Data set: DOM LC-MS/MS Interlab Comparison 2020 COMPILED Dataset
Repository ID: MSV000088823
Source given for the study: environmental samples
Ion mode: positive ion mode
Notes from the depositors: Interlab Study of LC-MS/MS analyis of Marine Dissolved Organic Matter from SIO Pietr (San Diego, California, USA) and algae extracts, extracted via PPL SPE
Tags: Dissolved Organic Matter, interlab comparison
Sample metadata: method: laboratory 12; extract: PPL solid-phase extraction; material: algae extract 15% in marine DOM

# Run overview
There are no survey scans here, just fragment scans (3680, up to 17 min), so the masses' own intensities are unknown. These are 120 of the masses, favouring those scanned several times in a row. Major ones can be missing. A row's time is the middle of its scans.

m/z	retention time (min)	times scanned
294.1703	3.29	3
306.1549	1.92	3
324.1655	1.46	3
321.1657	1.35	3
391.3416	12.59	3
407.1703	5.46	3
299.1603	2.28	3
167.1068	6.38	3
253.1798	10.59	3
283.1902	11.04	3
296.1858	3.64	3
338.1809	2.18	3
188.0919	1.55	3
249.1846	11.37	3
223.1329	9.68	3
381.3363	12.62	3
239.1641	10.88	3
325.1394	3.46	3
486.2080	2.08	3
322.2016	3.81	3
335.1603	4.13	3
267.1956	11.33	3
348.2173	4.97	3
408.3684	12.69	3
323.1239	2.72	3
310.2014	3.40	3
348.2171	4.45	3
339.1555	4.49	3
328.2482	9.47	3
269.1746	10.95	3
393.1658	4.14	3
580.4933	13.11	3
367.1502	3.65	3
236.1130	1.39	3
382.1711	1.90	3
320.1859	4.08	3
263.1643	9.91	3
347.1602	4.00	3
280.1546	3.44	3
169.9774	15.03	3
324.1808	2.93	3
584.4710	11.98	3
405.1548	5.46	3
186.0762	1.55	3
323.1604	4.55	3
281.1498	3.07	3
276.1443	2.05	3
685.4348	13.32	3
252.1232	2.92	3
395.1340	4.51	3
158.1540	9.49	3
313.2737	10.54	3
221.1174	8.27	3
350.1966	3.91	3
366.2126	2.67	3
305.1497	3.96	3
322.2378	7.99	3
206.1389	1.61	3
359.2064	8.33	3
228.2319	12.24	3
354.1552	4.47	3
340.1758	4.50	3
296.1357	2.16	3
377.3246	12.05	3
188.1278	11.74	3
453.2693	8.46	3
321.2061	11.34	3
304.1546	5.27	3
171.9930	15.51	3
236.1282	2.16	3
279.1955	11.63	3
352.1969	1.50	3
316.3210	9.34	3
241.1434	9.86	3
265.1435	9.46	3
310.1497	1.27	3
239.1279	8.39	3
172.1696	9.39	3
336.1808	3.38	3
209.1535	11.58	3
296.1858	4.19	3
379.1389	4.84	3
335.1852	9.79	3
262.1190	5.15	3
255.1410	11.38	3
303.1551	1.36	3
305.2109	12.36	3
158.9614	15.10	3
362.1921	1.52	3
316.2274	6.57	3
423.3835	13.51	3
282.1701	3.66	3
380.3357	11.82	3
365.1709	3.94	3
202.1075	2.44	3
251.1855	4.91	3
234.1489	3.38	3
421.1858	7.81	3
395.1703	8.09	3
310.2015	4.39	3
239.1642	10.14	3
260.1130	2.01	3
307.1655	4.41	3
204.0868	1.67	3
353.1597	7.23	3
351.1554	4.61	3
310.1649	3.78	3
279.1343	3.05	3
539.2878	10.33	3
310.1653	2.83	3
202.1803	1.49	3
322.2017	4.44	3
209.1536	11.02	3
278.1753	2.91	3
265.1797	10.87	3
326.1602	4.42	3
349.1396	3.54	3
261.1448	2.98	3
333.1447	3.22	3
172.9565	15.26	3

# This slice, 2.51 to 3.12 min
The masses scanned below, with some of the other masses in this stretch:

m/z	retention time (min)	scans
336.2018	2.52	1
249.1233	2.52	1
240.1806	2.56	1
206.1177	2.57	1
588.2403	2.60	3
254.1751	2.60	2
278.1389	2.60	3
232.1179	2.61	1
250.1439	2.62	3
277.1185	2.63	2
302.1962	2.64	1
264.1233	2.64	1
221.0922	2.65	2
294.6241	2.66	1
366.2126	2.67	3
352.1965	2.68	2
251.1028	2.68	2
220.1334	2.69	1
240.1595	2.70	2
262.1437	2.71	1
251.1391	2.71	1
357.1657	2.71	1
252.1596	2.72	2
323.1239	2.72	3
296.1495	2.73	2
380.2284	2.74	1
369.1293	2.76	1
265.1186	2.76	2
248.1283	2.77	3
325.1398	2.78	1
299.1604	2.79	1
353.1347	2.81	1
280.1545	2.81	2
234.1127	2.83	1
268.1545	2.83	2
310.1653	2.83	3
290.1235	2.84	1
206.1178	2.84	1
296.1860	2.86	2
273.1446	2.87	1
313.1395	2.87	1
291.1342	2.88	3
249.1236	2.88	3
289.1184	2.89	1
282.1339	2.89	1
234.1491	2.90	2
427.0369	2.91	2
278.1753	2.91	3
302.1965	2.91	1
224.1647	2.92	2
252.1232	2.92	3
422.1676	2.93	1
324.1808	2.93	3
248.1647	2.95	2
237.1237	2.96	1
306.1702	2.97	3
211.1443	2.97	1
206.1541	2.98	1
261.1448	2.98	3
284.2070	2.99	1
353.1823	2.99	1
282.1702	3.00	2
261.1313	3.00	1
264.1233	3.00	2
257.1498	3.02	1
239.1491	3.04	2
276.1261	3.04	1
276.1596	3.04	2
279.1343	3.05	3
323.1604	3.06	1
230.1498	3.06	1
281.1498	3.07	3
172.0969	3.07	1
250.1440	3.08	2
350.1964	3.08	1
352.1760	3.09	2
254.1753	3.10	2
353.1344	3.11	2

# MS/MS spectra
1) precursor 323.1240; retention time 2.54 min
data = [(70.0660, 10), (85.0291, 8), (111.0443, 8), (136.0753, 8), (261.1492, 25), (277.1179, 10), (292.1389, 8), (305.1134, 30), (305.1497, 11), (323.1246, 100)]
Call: Best ion formula, uncertain: C15H19N2O6+.
Fragment ions: 323.1246 precursor | 305.1134 C15H17N2O5+ (loss of H2O) | 136.0753 C8H10NO+ (loss of C7H9NO5) | 111.0443 C6H7O2+ | 85.0291 C4H5O2+ | 70.0660 C4H8N+

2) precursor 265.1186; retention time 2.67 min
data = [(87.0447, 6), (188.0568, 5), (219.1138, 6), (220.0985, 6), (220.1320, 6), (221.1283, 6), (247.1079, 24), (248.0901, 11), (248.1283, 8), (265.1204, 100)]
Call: C13H17N2O4+; most likely C13H16N2O4 as [M+H]+. No structure assigned.
Chance of each structure for C13H16N2O4 [M+H]+: COc1ccc(C2=NNC(=O)CC2CO)cc1OC 0.20 | other 0.80
Fragment ions: 265.1204 precursor | 247.1079 C13H15N2O3+ (loss of H2O) | 221.1283 C12H17N2O2+ (loss of CO2) | 220.0985 C12H14NO3+ (loss of CH3NO) | 219.1138 C12H15N2O2+ (loss of CH2O2) | 87.0447 C4H7O2+ (loss of C9H10N2O2)

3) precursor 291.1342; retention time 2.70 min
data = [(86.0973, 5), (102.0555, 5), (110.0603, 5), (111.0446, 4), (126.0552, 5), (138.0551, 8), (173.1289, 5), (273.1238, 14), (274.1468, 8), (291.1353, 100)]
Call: Ion formula C15H19N2O4+; adduct and structure open.
Fragment ions: 291.1353 precursor | 273.1238 C15H17N2O3+ (loss of H2O) | 138.0551 C7H8NO2+ (loss of C8H11NO2) | 126.0552 C6H8NO2+ (loss of C9H11NO2) | 111.0446 C6H7O2+ (loss of C9H12N2O2) | 110.0603 C6H8NO+ (loss of C9H11NO3) | 102.0555 C4H8NO2+ (loss of C11H11NO2) | 86.0973 C5H12N+

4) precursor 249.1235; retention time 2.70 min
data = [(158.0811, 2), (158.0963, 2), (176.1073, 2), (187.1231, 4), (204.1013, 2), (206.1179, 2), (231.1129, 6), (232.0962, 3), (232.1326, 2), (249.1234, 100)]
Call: C13H17N2O3+; most likely C13H16N2O3 as [M+H]+. No structure assigned.
Fragment ions: 249.1234 precursor | 231.1129 C13H15N2O2+ (loss of H2O) | 206.1179 C12H16NO2+ (loss of HNCO) | 187.1231 C12H15N2+ (loss of CH2O3) | 176.1073 C11H14NO+ (loss of C2H3NO2) | 158.0963 C11H12N+ (loss of C2H5NO3) | 158.0811 C7H12NO3+ (loss of C6H5N)

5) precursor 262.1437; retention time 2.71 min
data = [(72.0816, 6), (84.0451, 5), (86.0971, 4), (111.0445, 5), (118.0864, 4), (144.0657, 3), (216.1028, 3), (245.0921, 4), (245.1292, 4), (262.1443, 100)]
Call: Ion formula C15H20NO3+; adduct and structure open.
Fragment ions: 262.1443 precursor | 216.1028 C13H14NO2+ (loss of C2H6O) | 144.0657 C6H10NO3+ (loss of C9H10) | 118.0864 C5H12NO2+ (loss of C10H8O) | 111.0445 C6H7O2+ (loss of C9H13NO) | 86.0971 C5H12N+ (loss of C10H8O3) | 84.0451 C4H6NO+ (loss of C11H14O2) | 72.0816 C4H10N+ (loss of C11H10O3)

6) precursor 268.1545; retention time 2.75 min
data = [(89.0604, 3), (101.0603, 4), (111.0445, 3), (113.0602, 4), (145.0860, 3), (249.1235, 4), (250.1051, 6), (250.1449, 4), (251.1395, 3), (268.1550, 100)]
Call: Best ion formula, uncertain: C14H22NO4+.
Fragment ions: 268.1550 precursor | 250.1449 C14H20NO3+ (loss of H2O) | 145.0860 C7H13O3+ (loss of C7H9NO) | 113.0602 C6H9O2+ (loss of C8H13NO2) | 111.0445 C6H7O2+ (loss of C8H15NO2) | 101.0603 C5H9O2+ (loss of C9H13NO2)

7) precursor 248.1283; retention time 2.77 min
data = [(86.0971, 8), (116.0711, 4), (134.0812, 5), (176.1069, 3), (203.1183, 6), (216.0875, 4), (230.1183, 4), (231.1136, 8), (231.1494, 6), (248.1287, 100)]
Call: Best ion formula, uncertain: C14H18NO3+.
Fragment ions: 248.1287 precursor | 230.1183 C14H16NO2+ (loss of H2O) | 176.1069 C11H14NO+ (loss of C3H4O2) | 134.0812 C5H12NO3+ (loss of C9H6) | 116.0711 C5H10NO2+ (loss of C9H8O) | 86.0971 C5H12N+ (loss of C9H6O3)

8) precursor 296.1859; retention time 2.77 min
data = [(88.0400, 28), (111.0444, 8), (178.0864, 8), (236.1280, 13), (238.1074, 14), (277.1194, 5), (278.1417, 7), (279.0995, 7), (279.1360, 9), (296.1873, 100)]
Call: Ion formula C16H26NO4+; adduct and structure open.
Fragment ions: 296.1873 precursor | 238.1074 C12H16NO4+ (loss of C4H10) | 236.1280 C13H18NO3+ (loss of C3H8O) | 178.0864 C10H12NO2+ (loss of C6H14O2) | 111.0444 C6H7O2+ (loss of C10H19NO2) | 88.0400 C3H6NO2+

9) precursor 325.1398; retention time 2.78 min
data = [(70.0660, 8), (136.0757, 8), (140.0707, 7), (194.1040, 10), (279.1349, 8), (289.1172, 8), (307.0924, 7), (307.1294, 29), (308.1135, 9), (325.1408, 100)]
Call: C15H21N2O6+; most likely C15H20N2O6 as [M+H]+. No structure assigned.
Fragment ions: 325.1408 precursor | 308.1135 C15H18NO6+ (loss of NH3) | 307.1294 C15H19N2O5+ (loss of H2O) | 279.1349 C14H19N2O4+ (loss of CH2O2) | 140.0707 C7H10NO2+ (loss of C8H11NO4) | 136.0757 C8H10NO+ (loss of C7H11NO5) | 70.0660 C4H8N+

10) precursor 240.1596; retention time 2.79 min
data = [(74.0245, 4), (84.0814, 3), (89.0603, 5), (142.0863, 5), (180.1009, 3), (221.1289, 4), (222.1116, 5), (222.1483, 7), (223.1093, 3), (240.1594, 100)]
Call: C13H22NO3+; most likely C13H21NO3 as [M+H]+. No structure assigned.

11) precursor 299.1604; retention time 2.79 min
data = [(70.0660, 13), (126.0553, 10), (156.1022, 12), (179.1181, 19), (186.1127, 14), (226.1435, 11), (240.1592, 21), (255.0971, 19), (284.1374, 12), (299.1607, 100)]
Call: C14H23N2O5+; most likely C14H22N2O5 as [M+H]+. No structure assigned.
Fragment ions: 299.1607 precursor | 284.1374 C13H20N2O5+• | 240.1592 C13H22NO3+ (loss of CHNO2) | 226.1435 C12H20NO3+ (loss of C2H3NO2) | 186.1127 C9H16NO3+ (loss of C5H7NO2) | 179.1181 C10H15N2O+ (loss of C4H8O4) | 156.1022 C8H14NO2+ (loss of C6H9NO3) | 126.0553 C6H8NO2+ (loss of C8H15NO3) | 70.0660 C4H8N+

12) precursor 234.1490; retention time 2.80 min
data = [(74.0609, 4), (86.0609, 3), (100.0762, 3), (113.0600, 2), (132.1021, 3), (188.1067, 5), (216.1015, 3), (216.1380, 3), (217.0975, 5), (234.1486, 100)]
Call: Ion formula C14H20NO2+; adduct and structure open.
Fragment ions: 234.1486 precursor | 216.1380 C14H18NO+ (loss of H2O) | 188.1067 C12H14NO+ (loss of C2H6O) | 132.1021 C6H14NO2+ (loss of C8H6) | 113.0600 C6H9O2+ (loss of C8H11N) | 100.0762 C5H10NO+ (loss of C9H10O) | 86.0609 C4H8NO+ (loss of C10H12O) | 74.0609 C3H8NO+ (loss of C11H12O)

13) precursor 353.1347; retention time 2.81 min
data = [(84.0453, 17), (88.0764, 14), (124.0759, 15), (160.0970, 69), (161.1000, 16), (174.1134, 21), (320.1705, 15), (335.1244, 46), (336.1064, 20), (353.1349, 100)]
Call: Ion formula C16H21N2O7+; adduct and structure open.
Fragment ions: 353.1349 precursor | 335.1244 C16H19N2O6+ (loss of H2O) | 174.1134 C8H16NO3+ (loss of C8H5NO4) | 160.0970 C7H14NO3+ (loss of C9H7NO4) | 124.0759 C7H10NO+ | 88.0764 C4H10NO+ | 84.0453 C4H6NO+

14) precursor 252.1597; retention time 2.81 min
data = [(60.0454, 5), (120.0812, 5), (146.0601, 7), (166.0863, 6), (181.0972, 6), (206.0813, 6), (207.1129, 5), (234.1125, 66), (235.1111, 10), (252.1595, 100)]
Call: Ion formula C14H22NO3+; adduct and structure open. Another ion of the same compound would help confirm this.

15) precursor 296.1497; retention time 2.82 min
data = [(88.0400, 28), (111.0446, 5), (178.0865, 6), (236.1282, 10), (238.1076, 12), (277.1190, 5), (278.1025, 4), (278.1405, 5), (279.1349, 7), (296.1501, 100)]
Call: Best ion formula, uncertain: C15H22NO5+.
Fragment ions: 296.1501 precursor | 278.1405 C15H20NO4+ (loss of H2O) | 238.1076 C12H16NO4+ (loss of C3H6O) | 236.1282 C13H18NO3+ (loss of C2H4O2) | 178.0865 C10H12NO2+ (loss of C5H10O3) | 111.0446 C6H7O2+ (loss of C9H15NO3) | 88.0400 C3H6NO2+

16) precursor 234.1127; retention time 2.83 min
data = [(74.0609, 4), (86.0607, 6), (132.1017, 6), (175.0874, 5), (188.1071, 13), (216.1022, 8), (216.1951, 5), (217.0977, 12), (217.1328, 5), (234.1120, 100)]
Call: Ion formula C13H16NO3+; adduct and structure open.
Fragment ions: 234.1120 precursor | 216.1022 C13H14NO2+ (loss of H2O) | 188.1071 C12H14NO+ (loss of CH2O2) | 86.0607 C4H8NO+ (loss of C9H8O2) | 74.0609 C3H8NO+ (loss of C10H8O2)

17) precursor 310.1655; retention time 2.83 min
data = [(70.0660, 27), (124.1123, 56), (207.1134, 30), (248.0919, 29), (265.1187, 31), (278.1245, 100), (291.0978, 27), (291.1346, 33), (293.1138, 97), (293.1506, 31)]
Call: Best ion formula, uncertain: C16H24NO5+. Another ion of the same compound would help confirm this.

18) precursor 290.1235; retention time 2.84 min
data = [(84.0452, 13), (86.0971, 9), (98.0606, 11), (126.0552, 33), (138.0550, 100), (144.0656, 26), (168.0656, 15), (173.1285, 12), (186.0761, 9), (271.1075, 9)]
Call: Ion formula C12H20NO7+; adduct and structure open.
Chance of each structure for C12H19NO7 [M+H]+: C=C(C)C(=O)OC1OC(CO)C(O)C(O)C1NC(C)=O 0.13 | CC(=O)N(C(=O)C1CC1)C1C(O)OC(CO)C(O)C1O (in silico) 0.04 | C=C(C)C(=O)OCC1OC(O)C(NC(C)=O)C(O)C1O 0.03 | other 0.80
Fragment ions: 186.0761 C8H12NO4+ (loss of C4H8O3) | 168.0656 C8H10NO3+ (loss of C4H10O4) | 144.0656 C6H10NO3+ (loss of C6H10O4) | 138.0550 C7H8NO2+ (loss of C5H12O5) | 126.0552 C6H8NO2+ (loss of C6H12O5) | 98.0606 C5H8NO+ (loss of C7H12O6) | 86.0971 C5H12N+ | 84.0452 C4H6NO+

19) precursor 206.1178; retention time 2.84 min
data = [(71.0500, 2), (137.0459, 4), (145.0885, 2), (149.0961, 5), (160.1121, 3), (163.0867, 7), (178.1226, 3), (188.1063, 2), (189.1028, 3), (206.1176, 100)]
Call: Ion formula C12H16NO2+; adduct and structure open.
Fragment ions: 206.1176 precursor | 178.1226 C11H16NO+ (loss of CO) | 160.1121 C11H14N+ (loss of CH2O2) | 149.0961 C10H13O+ (loss of C2H3NO) | 145.0885 C10H11N+• | 71.0500 C4H7O+ (loss of C8H9NO)

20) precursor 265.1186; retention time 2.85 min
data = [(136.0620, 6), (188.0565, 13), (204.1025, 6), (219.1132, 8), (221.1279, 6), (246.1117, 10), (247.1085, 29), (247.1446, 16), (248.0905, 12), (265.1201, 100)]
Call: C13H17N2O4+; most likely C13H16N2O4 as [M+H]+. No structure assigned.
Chance of each structure for C13H16N2O4 [M+H]+: COc1ccc(C2=NNC(=O)CC2CO)cc1OC 0.29 | other 0.71
Fragment ions: 265.1201 precursor | 247.1085 C13H15N2O3+ (loss of H2O) | 219.1132 C12H15N2O2+ (loss of CH2O2) | 204.1025 C12H14NO2+ (loss of CH3NO2)

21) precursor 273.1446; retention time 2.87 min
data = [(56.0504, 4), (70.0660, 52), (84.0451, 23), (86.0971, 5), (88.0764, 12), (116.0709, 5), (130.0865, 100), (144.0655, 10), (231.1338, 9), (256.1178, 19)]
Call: C12H21N2O5+; most likely C12H20N2O5 as [M+H]+. No structure assigned. Class: Carboxylic acids and derivatives.
Chance of each structure for C12H20N2O5 [M+H]+: COC(=O)C(N)CCC(=O)N1CCCC1C(=O)OC (in silico) 0.17 | other 0.83
Fragment ions: 256.1178 C12H18NO5+ (loss of NH3) | 231.1338 C10H19N2O4+ (loss of C2H2O) | 144.0655 C6H10NO3+ (loss of C6H11NO2) | 130.0865 C6H12NO2+ (loss of C6H9NO3) | 116.0709 C5H10NO2+ (loss of C7H11NO3) | 88.0764 C4H10NO+ (loss of C8H11NO4) | 86.0971 C5H12N+ (loss of C7H9NO5) | 84.0451 C4H6NO+ (loss of C8H15NO4) | 70.0660 C4H8N+ | 56.0504 C3H6N+

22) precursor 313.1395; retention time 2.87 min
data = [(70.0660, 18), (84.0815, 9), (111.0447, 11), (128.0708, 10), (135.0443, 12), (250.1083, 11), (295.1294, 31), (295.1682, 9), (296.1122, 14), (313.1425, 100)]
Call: Neutral losses: H2O to 295.1294. By mass alone: 128.0708 C6H10NO2+, 111.0447 C6H7O2+, 84.0815 C5H10N+. Formula: undetermined. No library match.

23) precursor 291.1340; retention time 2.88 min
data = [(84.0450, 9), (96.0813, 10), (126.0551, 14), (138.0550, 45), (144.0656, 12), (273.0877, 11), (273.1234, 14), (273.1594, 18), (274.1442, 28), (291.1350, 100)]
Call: Ion formula C15H19N2O4+; adduct and structure open.
Fragment ions: 291.1350 precursor | 273.1234 C15H17N2O3+ (loss of H2O) | 144.0656 C6H10NO3+ (loss of C9H9NO) | 138.0550 C7H8NO2+ (loss of C8H11NO2) | 126.0551 C6H8NO2+ (loss of C9H11NO2) | 96.0813 C6H10N+ (loss of C9H9NO4) | 84.0450 C4H6NO+

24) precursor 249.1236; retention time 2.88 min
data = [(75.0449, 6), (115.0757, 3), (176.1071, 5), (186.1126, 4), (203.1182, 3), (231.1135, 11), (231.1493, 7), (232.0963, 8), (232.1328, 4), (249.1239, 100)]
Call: Best ion formula, uncertain: C13H17N2O3+.
Fragment ions: 249.1239 precursor | 231.1135 C13H15N2O2+ (loss of H2O) | 203.1182 C12H15N2O+ (loss of CH2O2) | 176.1071 C11H14NO+ (loss of C2H3NO2) | 115.0757 C6H11O2+ (loss of C7H6N2O) | 75.0449 C3H7O2+ (loss of C10H10N2O)

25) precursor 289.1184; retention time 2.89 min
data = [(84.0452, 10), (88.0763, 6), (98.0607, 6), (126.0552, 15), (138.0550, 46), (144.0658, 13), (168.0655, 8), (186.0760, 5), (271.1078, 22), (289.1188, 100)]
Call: Best ion formula, uncertain: C15H17N2O4+.
Fragment ions: 289.1188 precursor | 271.1078 C15H15N2O3+ (loss of H2O) | 186.0760 C8H12NO4+ (loss of C7H5N) | 168.0655 C8H10NO3+ (loss of C7H7NO) | 144.0658 C6H10NO3+ (loss of C9H7NO) | 138.0550 C7H8NO2+ (loss of C8H9NO2) | 126.0552 C6H8NO2+ (loss of C9H9NO2) | 98.0607 C5H8NO+ (loss of C10H9NO3) | 88.0763 C4H10NO+ | 84.0452 C4H6NO+

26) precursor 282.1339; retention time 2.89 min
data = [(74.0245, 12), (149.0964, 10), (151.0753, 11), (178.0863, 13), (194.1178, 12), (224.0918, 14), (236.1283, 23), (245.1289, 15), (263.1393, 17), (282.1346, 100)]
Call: C14H20NO5+; most likely C14H19NO5 as [M+H]+. No structure assigned.
Fragment ions: 282.1346 precursor | 236.1283 C13H18NO3+ (loss of CH2O2) | 224.0918 C11H14NO4+ (loss of C3H6O) | 194.1178 C11H16NO2+ (loss of C3H4O3) | 178.0863 C10H12NO2+ (loss of C4H8O3) | 151.0753 C9H11O2+ (loss of C5H9NO3) | 149.0964 C10H13O+ (loss of C4H7NO4) | 74.0245 C2H4NO2+

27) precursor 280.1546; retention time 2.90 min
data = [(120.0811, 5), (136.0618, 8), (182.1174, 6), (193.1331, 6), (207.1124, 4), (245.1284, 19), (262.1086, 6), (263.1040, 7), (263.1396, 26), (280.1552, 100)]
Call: Best ion formula, uncertain: C15H22NO4+. This scan alone may not settle the call.

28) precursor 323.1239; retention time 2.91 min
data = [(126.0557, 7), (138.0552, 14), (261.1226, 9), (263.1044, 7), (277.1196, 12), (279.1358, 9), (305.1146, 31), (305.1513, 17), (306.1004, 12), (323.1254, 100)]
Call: C15H19N2O6+; most likely C15H18N2O6 as [M+H]+. No structure assigned.
Fragment ions: 323.1254 precursor | 305.1146 C15H17N2O5+ (loss of H2O) | 279.1358 C14H19N2O4+ (loss of CO2) | 277.1196 C14H17N2O4+ (loss of CH2O2) | 263.1044 C13H15N2O4+ (loss of C2H4O2) | 138.0552 C7H8NO2+ (loss of C8H11NO4) | 126.0557 C6H8NO2+ (loss of C9H11NO4)

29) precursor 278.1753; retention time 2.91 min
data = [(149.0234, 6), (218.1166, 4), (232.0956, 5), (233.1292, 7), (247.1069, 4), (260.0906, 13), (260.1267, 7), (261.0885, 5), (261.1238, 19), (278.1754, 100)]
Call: Best ion formula, uncertain: C16H24NO3+.

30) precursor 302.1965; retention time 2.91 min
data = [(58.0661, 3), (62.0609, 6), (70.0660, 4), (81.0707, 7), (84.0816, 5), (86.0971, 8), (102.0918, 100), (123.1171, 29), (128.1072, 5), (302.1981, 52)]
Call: Tentatively CC1(C)CC(OC(=O)CCC(=O)O)CC(C)(C)N1CCO (C15H27NO5, [M+H]+).
Chance of each structure for C15H27NO5 [M+H]+: CC1(C)CC(OC(=O)CCC(=O)O)CC(C)(C)N1CCO 0.62 | CC1(C)CC(O)CC(C)(C)N1CCOC(=O)CCC(=O)O 0.05 | CCON1C(C)(C)CC(OC(=O)CCC(=O)O)CC1(C)C 0.04 | CC(O)N1C(C)(C)CC(OC(=O)CCC(=O)O)CC1(C)C 0.03 | other 0.26
Fragment ions: 302.1981 precursor | 128.1072 C7H14NO+ (loss of C8H14O4) | 123.1171 C9H15+ (loss of C6H13NO5) | 102.0918 C5H12NO+ | 86.0971 C5H12N+ | 84.0816 C5H10N+ | 81.0707 C6H9+ | 62.0609 C2H8NO+

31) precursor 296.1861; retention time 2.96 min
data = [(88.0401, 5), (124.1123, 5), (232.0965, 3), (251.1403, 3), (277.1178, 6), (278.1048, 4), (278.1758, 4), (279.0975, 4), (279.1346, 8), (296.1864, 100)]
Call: Best ion formula, uncertain: C16H26NO4+. This scan alone may not settle the call.

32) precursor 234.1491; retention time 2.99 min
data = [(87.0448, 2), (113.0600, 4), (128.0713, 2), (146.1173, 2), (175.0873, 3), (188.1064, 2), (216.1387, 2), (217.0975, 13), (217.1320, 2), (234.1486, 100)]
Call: Best ion formula, uncertain: C14H20NO2+.

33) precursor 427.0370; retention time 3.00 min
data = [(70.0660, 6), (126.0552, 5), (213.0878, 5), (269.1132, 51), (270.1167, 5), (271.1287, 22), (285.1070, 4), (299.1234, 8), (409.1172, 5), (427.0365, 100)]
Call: By mass alone: 126.0552 C6H8NO2+. Formula: undetermined. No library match.

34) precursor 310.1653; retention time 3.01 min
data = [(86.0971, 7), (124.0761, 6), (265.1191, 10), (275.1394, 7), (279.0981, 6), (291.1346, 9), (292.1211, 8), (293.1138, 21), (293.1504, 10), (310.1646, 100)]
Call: Likely metal adduct ion.

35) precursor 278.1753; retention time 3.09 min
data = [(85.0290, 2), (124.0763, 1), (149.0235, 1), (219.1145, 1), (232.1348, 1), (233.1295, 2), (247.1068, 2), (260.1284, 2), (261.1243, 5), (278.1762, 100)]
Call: Best ion formula, uncertain: C16H24NO3+. This scan alone may not settle the call.

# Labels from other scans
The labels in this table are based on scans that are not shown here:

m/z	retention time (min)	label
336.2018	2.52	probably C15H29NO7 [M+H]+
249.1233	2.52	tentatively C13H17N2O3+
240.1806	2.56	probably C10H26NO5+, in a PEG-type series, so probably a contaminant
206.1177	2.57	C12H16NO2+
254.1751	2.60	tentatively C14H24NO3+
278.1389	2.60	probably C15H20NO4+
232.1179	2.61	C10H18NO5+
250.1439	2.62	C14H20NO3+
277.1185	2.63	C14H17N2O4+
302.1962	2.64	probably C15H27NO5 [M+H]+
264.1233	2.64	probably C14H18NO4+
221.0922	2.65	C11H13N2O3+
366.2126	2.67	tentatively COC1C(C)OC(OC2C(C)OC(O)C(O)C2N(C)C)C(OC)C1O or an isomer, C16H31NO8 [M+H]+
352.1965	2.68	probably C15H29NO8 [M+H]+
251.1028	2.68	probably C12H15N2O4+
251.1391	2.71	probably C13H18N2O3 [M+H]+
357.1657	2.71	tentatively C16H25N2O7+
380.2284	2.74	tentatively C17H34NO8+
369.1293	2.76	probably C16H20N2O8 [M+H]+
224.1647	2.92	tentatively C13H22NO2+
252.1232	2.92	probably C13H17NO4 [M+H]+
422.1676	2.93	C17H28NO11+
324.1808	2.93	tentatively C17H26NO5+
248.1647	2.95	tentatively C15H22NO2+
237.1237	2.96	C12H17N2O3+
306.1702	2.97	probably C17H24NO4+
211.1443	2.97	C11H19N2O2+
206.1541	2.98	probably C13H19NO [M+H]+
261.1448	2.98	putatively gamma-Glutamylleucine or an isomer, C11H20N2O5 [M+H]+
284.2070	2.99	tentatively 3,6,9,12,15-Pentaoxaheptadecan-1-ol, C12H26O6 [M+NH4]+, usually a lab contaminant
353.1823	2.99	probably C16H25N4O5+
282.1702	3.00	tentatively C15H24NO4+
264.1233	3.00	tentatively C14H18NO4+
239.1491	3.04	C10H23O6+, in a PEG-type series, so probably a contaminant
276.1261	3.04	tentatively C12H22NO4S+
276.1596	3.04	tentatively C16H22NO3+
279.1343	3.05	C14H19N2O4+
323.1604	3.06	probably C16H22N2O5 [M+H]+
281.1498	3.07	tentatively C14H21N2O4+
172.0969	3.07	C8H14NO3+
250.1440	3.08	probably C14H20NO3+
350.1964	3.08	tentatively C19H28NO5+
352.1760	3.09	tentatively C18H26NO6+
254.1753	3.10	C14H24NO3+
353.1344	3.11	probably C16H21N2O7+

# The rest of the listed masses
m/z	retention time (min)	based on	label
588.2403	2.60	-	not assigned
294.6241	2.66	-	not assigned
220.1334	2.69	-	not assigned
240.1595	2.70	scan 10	probably C13H21NO3 [M+H]+
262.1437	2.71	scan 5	C15H20NO3+
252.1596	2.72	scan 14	probably C14H22NO3+
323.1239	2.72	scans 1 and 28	probably C15H18N2O6 [M+H]+
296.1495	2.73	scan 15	tentatively C15H22NO5+
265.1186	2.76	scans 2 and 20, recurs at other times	probably C13H16N2O4 [M+H]+ (perhaps background, or a peak's tail)
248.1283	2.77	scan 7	tentatively C14H18NO3+
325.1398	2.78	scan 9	probably C15H20N2O6 [M+H]+
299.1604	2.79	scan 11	probably C14H22N2O5 [M+H]+
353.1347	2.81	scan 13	C16H21N2O7+
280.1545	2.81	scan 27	tentatively C15H22NO4+
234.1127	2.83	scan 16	C13H16NO3+
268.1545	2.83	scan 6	tentatively C14H22NO4+
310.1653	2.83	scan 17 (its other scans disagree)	tentatively C16H24NO5+
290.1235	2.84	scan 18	C12H20NO7+
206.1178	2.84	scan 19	C12H16NO2+
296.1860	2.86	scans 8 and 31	C16H26NO4+
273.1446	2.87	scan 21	probably C12H20N2O5 [M+H]+
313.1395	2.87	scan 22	not assigned
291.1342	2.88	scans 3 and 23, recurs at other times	C15H19N2O4+ (perhaps background, or a peak's tail)
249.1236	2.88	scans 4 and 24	probably C13H16N2O3 [M+H]+
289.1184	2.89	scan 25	tentatively C15H17N2O4+
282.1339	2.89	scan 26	probably C14H19NO5 [M+H]+
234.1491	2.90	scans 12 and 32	C14H20NO2+
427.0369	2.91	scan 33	not assigned
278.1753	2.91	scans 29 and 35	tentatively C16H24NO3+
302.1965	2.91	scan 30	tentatively CC1(C)CC(OC(=O)CCC(=O)O)CC(C)(C)N1CCO, C15H27NO5 [M+H]+, usually a lab contaminant
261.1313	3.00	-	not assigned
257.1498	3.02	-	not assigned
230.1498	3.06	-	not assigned